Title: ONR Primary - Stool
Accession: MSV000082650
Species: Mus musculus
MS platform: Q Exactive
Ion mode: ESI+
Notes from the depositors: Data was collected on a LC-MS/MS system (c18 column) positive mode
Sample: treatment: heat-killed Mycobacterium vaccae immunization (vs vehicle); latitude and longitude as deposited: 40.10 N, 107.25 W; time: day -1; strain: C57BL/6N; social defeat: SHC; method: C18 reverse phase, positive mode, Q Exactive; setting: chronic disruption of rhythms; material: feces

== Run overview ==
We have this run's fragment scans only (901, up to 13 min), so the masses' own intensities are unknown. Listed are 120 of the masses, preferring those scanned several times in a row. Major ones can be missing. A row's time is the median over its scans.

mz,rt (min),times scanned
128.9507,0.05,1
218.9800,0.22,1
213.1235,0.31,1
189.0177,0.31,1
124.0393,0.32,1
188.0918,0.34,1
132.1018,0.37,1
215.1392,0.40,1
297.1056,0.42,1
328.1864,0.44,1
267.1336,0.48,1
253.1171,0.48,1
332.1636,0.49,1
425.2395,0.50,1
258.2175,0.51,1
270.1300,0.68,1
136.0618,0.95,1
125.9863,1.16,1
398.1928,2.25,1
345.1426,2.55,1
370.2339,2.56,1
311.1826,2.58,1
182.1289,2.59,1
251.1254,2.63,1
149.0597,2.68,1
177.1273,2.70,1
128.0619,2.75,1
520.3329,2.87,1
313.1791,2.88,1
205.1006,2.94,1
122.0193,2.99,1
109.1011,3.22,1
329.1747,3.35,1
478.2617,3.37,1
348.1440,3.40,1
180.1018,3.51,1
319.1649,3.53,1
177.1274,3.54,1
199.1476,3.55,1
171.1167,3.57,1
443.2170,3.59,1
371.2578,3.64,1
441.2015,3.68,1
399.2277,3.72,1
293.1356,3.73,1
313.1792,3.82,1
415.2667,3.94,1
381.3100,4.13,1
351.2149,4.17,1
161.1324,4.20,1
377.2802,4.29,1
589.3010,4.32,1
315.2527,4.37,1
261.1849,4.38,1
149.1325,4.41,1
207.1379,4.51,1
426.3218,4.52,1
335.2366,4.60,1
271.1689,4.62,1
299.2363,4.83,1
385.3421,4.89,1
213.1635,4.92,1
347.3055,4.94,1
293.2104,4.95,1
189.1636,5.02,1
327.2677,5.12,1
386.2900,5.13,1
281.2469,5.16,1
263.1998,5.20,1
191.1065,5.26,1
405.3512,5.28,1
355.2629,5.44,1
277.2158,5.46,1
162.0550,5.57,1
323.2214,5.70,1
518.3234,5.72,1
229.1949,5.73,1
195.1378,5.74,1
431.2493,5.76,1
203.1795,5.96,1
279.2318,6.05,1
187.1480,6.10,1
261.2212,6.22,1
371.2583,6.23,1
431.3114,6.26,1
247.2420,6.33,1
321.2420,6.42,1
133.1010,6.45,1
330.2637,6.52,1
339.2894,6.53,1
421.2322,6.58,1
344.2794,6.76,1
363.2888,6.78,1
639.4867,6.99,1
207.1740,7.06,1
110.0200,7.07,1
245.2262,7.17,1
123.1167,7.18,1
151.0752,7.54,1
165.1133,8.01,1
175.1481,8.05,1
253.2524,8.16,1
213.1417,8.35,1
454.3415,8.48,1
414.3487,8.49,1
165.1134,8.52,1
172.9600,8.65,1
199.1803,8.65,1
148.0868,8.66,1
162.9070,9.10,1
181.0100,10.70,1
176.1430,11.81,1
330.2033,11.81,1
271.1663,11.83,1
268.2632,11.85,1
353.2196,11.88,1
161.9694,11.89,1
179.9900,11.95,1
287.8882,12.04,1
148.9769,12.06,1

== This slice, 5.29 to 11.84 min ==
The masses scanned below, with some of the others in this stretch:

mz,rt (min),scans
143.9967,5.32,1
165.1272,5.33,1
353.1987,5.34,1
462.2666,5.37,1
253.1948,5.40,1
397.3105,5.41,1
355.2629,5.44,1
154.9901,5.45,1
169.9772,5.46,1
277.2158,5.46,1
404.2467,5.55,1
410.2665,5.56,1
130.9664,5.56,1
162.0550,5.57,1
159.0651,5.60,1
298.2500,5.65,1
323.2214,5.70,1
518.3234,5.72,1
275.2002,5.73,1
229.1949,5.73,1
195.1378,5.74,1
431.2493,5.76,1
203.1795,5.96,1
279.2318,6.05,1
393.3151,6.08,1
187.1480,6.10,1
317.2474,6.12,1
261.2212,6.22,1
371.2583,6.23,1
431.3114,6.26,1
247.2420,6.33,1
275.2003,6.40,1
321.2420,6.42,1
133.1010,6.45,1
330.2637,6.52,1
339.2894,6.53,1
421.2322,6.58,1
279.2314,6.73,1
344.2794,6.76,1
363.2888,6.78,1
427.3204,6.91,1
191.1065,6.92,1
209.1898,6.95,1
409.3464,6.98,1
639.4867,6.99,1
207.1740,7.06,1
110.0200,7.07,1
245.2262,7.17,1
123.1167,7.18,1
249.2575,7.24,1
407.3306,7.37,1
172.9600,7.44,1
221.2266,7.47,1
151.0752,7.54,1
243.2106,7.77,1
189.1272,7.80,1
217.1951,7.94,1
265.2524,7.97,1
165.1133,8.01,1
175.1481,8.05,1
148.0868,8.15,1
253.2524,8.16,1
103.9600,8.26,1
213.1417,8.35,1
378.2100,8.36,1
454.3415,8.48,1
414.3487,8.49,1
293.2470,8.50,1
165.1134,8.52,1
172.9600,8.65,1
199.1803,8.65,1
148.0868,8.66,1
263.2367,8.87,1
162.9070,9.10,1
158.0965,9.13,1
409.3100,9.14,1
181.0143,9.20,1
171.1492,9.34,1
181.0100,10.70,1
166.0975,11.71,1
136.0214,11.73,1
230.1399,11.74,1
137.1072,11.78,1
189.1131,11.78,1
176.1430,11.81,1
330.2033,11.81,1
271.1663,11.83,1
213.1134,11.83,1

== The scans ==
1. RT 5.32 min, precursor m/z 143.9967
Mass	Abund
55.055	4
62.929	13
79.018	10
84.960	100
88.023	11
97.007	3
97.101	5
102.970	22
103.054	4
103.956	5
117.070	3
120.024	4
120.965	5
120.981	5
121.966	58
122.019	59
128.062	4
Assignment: Likely inorganic or metal-containing ion. A better scan would help confirm this.

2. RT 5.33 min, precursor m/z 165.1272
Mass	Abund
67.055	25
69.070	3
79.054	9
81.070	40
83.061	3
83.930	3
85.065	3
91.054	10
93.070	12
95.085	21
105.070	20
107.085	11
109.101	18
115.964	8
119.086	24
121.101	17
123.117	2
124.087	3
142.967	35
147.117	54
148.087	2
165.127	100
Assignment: Ion C11H17O+, likely [M+H]+ of C11H16O; structure open. Likely class: Organooxygen compounds.
Fragment ions:
  165.127: precursor
  147.117: C11H15+ (loss of H2O)
  123.117: C9H15+ (loss of C2H2O)
  121.101: C9H13+ (loss of C2H4O)
  119.086: C9H11+ (loss of C2H6O)
  109.101: C8H13+ (loss of C3H4O)
  107.085: C8H11+ (loss of C3H6O)
  105.070: C8H9+ (loss of C3H8O)
  95.085: C7H11+ (loss of C4H6O)
  93.070: C7H9+ (loss of C4H8O)
  91.054: C7H7+ (loss of C4H10O)
  85.065: C5H9O+ (loss of C6H8)
  81.070: C6H9+ (loss of C5H8O)
  79.054: C6H7+ (loss of C5H10O)
  69.070: C5H9+ (loss of C6H8O)
  67.055: C5H7+ (loss of C6H10O)
Ranked candidates for C11H16O [M+H]+:
  bicyclo[5.3.1]undec-7-en-2-one, O=C1CCCCC2=CCCC1C2 0.10
  not listed 0.90

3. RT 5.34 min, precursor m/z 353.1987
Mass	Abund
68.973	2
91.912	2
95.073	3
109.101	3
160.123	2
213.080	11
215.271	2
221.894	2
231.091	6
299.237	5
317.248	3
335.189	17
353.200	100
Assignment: Losses from the precursor: H2O to 335.189. By mass alone: 109.101 C8H13+.

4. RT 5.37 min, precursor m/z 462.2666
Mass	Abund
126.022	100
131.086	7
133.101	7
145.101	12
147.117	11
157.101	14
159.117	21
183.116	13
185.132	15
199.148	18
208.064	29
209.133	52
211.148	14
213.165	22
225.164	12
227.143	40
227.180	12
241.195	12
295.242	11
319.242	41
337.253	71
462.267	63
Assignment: Ion formula probably C26H40NO4S+.
Fragment ions:
  462.267: precursor
  337.253: C24H33O+
  319.242: C24H31+
  295.242: C22H31+
  241.195: C18H25+
  227.180: C17H23+
  227.143: C16H19O+
  225.164: C17H21+
  213.165: C16H21+
  211.148: C16H19+
  209.133: C16H17+
  208.064: C7H14NO4S+
  199.148: C15H19+
  185.132: C14H17+
  183.116: C14H15+
  159.117: C12H15+
  157.101: C12H13+
  147.117: C11H15+
  145.101: C11H13+
  133.101: C10H13+
  131.086: C10H11+
  126.022: C2H8NO3S+

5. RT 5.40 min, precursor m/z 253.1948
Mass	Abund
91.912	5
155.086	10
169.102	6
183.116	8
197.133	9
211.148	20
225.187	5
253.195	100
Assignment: The ion is C19H25+. A better scan would help confirm this.
Fragment ions:
  253.195: precursor
  211.148: C16H19+ (loss of C3H6)
  197.133: C15H17+ (loss of C4H8)
  183.116: C14H15+ (loss of C5H10)
  169.102: C13H13+ (loss of C6H12)
  155.086: C12H11+ (loss of C7H14)

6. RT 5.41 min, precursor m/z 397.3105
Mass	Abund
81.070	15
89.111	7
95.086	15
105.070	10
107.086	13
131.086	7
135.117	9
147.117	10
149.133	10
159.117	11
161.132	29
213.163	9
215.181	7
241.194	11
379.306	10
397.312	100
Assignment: Ion formula probably C27H41O2+.
Fragment ions:
  397.312: precursor
  241.194: C18H25+
  213.163: C16H21+
  161.132: C12H17+
  159.117: C12H15+
  149.133: C11H17+
  147.117: C11H15+
  135.117: C10H15+
  131.086: C10H11+
  107.086: C8H11+
  105.070: C8H9+
  95.086: C7H11+
  81.070: C6H9+

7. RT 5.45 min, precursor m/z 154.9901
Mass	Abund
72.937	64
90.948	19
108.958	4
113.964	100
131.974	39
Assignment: Likely inorganic or metal-containing ion.

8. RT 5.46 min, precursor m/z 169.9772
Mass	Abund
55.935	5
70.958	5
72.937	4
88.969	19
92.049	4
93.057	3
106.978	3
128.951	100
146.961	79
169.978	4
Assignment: Likely inorganic or metal-containing ion.

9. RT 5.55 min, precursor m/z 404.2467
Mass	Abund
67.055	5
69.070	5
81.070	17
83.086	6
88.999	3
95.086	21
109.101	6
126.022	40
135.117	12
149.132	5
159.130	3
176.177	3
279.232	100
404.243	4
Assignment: A weak lead: FA 18:2;O amide of taurine, C20H37NO5S, [M+H]+.
Fragment ions:
  404.243: precursor
  279.232: C18H31O2+
  149.132: C11H17+
  135.117: C10H15+
  126.022: C2H8NO3S+
  109.101: C8H13+
  95.086: C7H11+
  83.086: C6H11+
  81.070: C6H9+
  69.070: C5H9+
  67.055: C5H7+

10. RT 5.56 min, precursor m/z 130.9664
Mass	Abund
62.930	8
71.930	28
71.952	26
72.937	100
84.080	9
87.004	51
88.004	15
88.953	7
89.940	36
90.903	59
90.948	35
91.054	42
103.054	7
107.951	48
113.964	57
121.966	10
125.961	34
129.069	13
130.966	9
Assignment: Likely inorganic or metal-containing ion.

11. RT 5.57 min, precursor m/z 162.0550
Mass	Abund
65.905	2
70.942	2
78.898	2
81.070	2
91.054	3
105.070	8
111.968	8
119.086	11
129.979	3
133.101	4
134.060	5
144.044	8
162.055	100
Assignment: Ion C9H8NO2+, likely [M+H]+ of C9H7NO2; structure open.

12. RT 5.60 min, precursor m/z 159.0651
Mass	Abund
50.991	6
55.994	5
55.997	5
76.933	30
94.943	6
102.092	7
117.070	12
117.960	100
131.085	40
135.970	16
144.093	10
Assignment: Likely inorganic or metal-containing ion. A better scan would help confirm this.

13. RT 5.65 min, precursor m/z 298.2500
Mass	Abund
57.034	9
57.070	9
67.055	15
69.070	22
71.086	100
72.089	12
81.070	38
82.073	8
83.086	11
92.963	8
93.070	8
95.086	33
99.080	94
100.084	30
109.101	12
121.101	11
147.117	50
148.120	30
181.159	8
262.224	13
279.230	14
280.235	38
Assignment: By mass alone: 147.117 C11H15+, 121.101 C9H13+, 109.101 C8H13+, 99.080 C6H11O+, 95.086 C7H11+, 93.070 C7H9+, 83.086 C6H11+, 81.070 C6H9+, 71.086 C5H11+, 69.070 C5H9+, 67.055 C5H7+, 57.070 C4H9+, 57.034 C3H5O+.

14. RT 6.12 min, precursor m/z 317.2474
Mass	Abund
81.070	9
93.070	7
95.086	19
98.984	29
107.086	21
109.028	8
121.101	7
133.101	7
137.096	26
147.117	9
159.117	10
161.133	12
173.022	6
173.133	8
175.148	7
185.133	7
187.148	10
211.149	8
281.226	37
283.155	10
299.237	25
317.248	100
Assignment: Ion C21H33O2+, likely [M+H]+ of C21H32O2; structure open. Likely class: Steroids and steroid derivatives.
Fragment ions:
  317.248: precursor
  299.237: C21H31O+ (loss of H2O)
  281.226: C21H29+ (loss of 2 H2O)
  187.148: C14H19+
  185.133: C14H17+
  175.148: C13H19+
  173.133: C13H17+
  161.133: C12H17+
  159.117: C12H15+
  147.117: C11H15+
  137.096: C9H13O+
  133.101: C10H13+
  121.101: C9H13+
  109.028: C6H5O2+
  107.086: C8H11+
  95.086: C7H11+
  93.070: C7H9+
  81.070: C6H9+
Ranked candidates for C21H32O2 [M+H]+:
  5beta-pregnan-3,20-dione, CC(=O)C1CCC2C3CCC4CC(=O)CCC4(C)C3CCC12C 0.37
  CC1=C2CC(O)CCC2(C)C2CCC3(C)C(=O)C(C)CC3C2C1 0.11
  CC1=C2CCC3C(CCC4(C)C3CCC4(C)O)C2(C)CCC1=O 0.05
  Aglawone, CC=C1C(=O)CC2C3CCC4CC(O)CCC4(C)C3CCC12C 0.04
  CC(=O)C1(C)CCC2C3CCC4CC(O)CCC45C(CC21C)C35 0.04
  not listed 0.39

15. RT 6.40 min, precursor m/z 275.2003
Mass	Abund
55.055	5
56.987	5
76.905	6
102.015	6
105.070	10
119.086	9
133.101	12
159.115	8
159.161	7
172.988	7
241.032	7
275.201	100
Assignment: The ion is C18H27O2+.

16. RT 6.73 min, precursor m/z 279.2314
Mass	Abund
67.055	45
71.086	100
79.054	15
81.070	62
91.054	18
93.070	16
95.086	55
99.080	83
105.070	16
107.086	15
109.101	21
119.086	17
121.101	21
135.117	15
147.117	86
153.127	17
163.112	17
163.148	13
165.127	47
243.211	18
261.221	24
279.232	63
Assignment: The ion is C18H31O2+. Likely class: Fatty Acyls.
Fragment ions:
  279.232: precursor
  261.221: C18H29O+ (loss of H2O)
  243.211: C18H27+ (loss of 2 H2O)
  165.127: C11H17O+
  163.148: C12H19+
  163.112: C11H15O+
  153.127: C10H17O+
  147.117: C11H15+
  135.117: C10H15+
  121.101: C9H13+
  119.086: C9H11+
  109.101: C8H13+
  107.086: C8H11+
  105.070: C8H9+
  99.080: C6H11O+
  95.086: C7H11+
  93.070: C7H9+
  91.054: C7H7+
  81.070: C6H9+
  79.054: C6H7+
  71.086: C5H11+
  67.055: C5H7+

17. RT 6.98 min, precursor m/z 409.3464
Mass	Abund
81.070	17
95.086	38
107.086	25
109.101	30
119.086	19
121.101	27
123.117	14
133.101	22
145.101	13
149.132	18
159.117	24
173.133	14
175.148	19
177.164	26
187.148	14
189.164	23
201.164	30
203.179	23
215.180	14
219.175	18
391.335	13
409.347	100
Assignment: The ion is C29H45O+.
Fragment ions:
  409.347: precursor
  391.335: C29H43+ (loss of H2O)
  219.175: C15H23O+
  215.180: C16H23+
  203.179: C15H23+
  201.164: C15H21+
  189.164: C14H21+
  187.148: C14H19+
  177.164: C13H21+
  175.148: C13H19+
  173.133: C13H17+
  159.117: C12H15+
  149.132: C11H17+
  145.101: C11H13+
  133.101: C10H13+
  123.117: C9H15+
  121.101: C9H13+
  119.086: C9H11+
  109.101: C8H13+
  107.086: C8H11+
  95.086: C7H11+
  81.070: C6H9+

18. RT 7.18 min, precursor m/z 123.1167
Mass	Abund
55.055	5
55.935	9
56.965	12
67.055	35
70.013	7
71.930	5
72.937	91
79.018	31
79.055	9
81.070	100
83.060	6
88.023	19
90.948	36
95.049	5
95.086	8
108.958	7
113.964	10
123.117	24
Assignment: The ion is C9H15+. A better scan would help confirm this.

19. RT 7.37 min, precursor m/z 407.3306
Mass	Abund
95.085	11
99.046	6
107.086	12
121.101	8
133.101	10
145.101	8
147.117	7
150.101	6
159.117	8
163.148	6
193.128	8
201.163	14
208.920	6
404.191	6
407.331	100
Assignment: Ion formula probably C29H43O+.
Fragment ions:
  407.331: precursor
  201.163: C15H21+
  163.148: C12H19+
  159.117: C12H15+
  147.117: C11H15+
  145.101: C11H13+
  133.101: C10H13+
  121.101: C9H13+
  107.086: C8H11+
  95.085: C7H11+
Ranked candidates for C29H42O [M+H]+:
  Cc1cccc(CC(C)C2C(O)CC3C4CC=C5CCCCC5(C)C4CCC32C)c1 0.04
  Cc1ccccc1CC(C)C1CCC2C3CC=C4CC(O)CCC4(C)C3CCC12C 0.03
  Cc1cccc(C)c1CCC1CCC2C3CC=C4CC(O)CCC4(C)C3CCC12C 0.03
  not listed 0.90

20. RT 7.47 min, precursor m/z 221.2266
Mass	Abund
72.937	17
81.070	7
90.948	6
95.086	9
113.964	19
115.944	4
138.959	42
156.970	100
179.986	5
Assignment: The ion is C16H29+. A better scan would help confirm this. Much of the strong signal is not assigned to this ion.

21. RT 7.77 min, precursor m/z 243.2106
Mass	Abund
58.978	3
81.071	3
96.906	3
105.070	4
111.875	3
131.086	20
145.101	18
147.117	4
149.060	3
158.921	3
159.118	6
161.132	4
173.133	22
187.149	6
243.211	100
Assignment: The ion is C18H27+. A better scan would help confirm this.
Fragment ions:
  243.211: precursor
  187.149: C14H19+ (loss of C4H8)
  173.133: C13H17+ (loss of C5H10)
  161.132: C12H17+ (loss of C6H10)
  159.118: C12H15+ (loss of C6H12)
  147.117: C11H15+ (loss of C7H12)
  145.101: C11H13+ (loss of C7H14)
  131.086: C10H11+
  105.070: C8H9+
  81.071: C6H9+

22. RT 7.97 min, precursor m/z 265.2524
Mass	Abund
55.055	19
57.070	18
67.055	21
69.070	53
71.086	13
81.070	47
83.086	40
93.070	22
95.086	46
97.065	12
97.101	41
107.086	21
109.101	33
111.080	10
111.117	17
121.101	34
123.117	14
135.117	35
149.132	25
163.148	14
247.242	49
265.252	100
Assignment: The ion is C18H33O+. Likely class: Fatty Acyls.
Fragment ions:
  265.252: precursor
  247.242: C18H31+ (loss of H2O)
  163.148: C12H19+
  149.132: C11H17+
  135.117: C10H15+
  123.117: C9H15+
  121.101: C9H13+
  111.117: C8H15+
  111.080: C7H11O+
  109.101: C8H13+
  107.086: C8H11+
  97.101: C7H13+
  97.065: C6H9O+
  95.086: C7H11+
  93.070: C7H9+
  83.086: C6H11+
  81.070: C6H9+
  71.086: C5H11+
  69.070: C5H9+
  67.055: C5H7+
  57.070: C4H9+
  55.055: C4H7+

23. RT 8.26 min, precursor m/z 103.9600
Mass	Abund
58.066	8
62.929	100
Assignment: Likely inorganic or metal-containing ion. A better scan would help confirm this.

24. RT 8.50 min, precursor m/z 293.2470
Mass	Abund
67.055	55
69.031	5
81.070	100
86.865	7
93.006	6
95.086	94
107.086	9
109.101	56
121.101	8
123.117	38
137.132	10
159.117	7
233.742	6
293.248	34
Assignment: The ion is C19H33O2+. Likely class: Fatty Acyls.
Fragment ions:
  293.248: precursor
  159.117: C12H15+
  137.132: C10H17+
  123.117: C9H15+
  121.101: C9H13+
  109.101: C8H13+
  107.086: C8H11+
  95.086: C7H11+
  81.070: C6H9+
  67.055: C5H7+

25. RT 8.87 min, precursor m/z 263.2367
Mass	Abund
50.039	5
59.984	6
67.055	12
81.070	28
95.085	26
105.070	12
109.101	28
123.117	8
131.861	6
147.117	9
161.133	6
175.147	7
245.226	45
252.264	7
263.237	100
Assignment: The ion is C18H31O+.
Fragment ions:
  263.237: precursor
  245.226: C18H29+ (loss of H2O)
  175.147: C13H19+ (loss of C5H12O)
  161.133: C12H17+
  147.117: C11H15+
  123.117: C9H15+
  109.101: C8H13+
  105.070: C8H9+
  95.085: C7H11+
  81.070: C6H9+
  67.055: C5H7+

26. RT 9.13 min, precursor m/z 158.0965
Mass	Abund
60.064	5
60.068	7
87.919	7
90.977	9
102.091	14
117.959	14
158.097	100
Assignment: Likely inorganic or metal-containing ion. A better scan would help confirm this.

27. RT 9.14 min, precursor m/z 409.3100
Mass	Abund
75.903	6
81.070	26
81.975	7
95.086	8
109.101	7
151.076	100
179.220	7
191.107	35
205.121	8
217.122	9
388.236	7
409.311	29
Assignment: The ion is C28H41O2+. Likely class: Prenol lipids.
Fragment ions:
  409.311: precursor
  217.122: C14H17O2+
  191.107: C12H15O2+
  151.076: C9H11O2+
  109.101: C8H13+
  95.086: C7H11+
  81.070: C6H9+

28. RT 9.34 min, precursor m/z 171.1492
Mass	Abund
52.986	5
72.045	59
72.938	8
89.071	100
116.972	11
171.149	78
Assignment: Ion C9H19N2O+, likely [M+H]+ of C9H18N2O; structure open.
Fragment ions:
  171.149: precursor
  89.071: C3H9N2O+ (loss of C6H10)
  72.045: C3H6NO+ (loss of C6H13N)
Ranked candidates for C9H18N2O [M+H]+:
  3-Cyclohexyl-1,1-dimethylurea, CN(C)C(=O)NC1CCCCC1 0.35
  3-(1-cyclobutylethyl)-1,1-dimethylurea, CC(NC(=O)N(C)C)C1CCC1 0.05
  not listed 0.60

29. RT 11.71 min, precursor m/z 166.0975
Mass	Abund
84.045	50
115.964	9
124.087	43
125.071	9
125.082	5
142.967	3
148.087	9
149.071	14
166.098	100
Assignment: The ion is C8H12N3O+.
Fragment ions:
  166.098: precursor
  149.071: C8H9N2O+ (loss of NH3)
  148.087: C8H10N3+ (loss of H2O)
  125.071: C6H9N2O+ (loss of C2H3N)
  124.087: C6H10N3+ (loss of C2H2O)
  84.045: C4H6NO+ (loss of C4H6N2)

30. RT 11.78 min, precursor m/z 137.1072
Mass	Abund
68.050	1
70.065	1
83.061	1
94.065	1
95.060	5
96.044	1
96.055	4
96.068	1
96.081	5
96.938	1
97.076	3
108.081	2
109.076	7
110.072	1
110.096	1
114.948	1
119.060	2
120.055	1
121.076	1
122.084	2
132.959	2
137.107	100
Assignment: The ion is C8H13N2+.
Fragment ions:
  137.107: precursor
  122.084: C7H10N2+•
  121.076: C7H9N2+ (loss of CH4)
  110.096: C7H12N+ (loss of HCN)
  109.076: C6H9N2+ (loss of C2H4)
  108.081: C7H10N+ (loss of CH3N)
  97.076: C5H9N2+ (loss of C3H4)
  96.081: C6H10N+ (loss of C2H3N)
  95.060: C5H7N2+ (loss of C3H6)
  94.065: C6H8N+ (loss of C2H5N)
  83.061: C4H7N2+ (loss of C4H6)
  70.065: C4H8N+ (loss of C4H5N)
  68.050: C4H6N+ (loss of C4H7N)

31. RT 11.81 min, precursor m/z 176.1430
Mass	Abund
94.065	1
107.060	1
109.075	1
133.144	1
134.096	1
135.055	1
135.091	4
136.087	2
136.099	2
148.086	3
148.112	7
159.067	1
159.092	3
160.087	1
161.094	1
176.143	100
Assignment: Ion formula probably C12H18N+.

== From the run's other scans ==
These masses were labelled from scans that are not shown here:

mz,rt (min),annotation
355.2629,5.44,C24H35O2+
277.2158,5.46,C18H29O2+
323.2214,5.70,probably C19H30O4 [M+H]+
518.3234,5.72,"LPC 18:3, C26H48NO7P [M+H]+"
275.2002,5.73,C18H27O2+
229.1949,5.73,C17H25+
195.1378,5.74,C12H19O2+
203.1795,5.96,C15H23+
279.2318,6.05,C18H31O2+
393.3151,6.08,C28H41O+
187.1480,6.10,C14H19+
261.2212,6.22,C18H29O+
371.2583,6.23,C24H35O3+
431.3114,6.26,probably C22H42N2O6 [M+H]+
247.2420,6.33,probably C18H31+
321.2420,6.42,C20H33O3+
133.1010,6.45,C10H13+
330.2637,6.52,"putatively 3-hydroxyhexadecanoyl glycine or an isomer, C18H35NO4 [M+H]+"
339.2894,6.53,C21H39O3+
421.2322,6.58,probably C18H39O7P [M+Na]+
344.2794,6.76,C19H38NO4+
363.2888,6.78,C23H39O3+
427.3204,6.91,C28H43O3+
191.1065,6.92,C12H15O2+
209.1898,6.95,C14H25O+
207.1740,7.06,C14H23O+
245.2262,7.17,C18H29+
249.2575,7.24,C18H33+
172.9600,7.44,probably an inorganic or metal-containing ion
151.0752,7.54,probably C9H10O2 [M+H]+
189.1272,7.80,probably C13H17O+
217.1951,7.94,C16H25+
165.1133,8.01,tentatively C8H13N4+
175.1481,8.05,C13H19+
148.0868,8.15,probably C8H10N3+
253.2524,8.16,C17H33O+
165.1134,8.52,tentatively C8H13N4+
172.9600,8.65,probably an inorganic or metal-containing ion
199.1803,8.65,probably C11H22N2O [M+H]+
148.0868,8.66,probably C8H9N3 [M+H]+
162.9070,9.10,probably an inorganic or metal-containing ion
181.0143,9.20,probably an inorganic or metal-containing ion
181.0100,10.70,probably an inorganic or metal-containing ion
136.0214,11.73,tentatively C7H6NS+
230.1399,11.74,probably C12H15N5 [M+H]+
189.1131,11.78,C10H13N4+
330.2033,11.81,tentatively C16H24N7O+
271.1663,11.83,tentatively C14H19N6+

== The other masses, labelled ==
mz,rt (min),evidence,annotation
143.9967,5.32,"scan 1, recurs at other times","probably an inorganic or metal-containing ion (perhaps background, or a peak's tail)"
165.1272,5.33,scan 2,probably C11H16O [M+H]+
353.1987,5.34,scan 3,unlabelled
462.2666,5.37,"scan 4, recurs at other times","tentatively C26H40NO4S+ (perhaps background, or a peak's tail)"
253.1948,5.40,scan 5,probably C19H25+
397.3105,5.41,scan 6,tentatively C27H41O2+
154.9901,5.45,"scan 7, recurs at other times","probably an inorganic or metal-containing ion (perhaps background, or a peak's tail)"
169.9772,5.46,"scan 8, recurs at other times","probably an inorganic or metal-containing ion (perhaps background, or a peak's tail)"
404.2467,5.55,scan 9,"tentatively FA 18:2;O amide of taurine, C20H37NO5S [M+H]+"
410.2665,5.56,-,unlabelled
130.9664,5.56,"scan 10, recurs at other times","probably an inorganic or metal-containing ion (perhaps background, or a peak's tail)"
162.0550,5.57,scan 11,probably C9H7NO2 [M+H]+
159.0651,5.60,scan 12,probably an inorganic or metal-containing ion
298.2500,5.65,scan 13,unlabelled
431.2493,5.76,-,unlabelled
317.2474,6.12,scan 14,probably C21H32O2 [M+H]+
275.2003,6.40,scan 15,probably C18H27O2+
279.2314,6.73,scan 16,C18H31O2+
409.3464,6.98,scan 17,C29H45O+
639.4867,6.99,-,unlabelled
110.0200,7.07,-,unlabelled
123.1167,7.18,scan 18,probably C9H15+
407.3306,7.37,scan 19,tentatively C29H43O+
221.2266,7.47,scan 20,probably C16H29+ (the spectrum may be mixed)
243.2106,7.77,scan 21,probably C18H27+
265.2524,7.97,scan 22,C18H33O+
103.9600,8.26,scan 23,probably an inorganic or metal-containing ion
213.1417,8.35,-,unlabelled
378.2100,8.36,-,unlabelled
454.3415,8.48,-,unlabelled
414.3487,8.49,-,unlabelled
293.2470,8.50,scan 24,C19H33O2+
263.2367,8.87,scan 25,C18H31O+
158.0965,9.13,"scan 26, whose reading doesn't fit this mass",unlabelled
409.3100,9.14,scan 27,C28H41O2+
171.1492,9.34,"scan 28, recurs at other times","probably C9H18N2O [M+H]+ (perhaps background, or a peak's tail)"
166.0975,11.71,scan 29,C8H12N3O+
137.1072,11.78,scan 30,C8H13N2+
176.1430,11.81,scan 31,tentatively C12H18N+
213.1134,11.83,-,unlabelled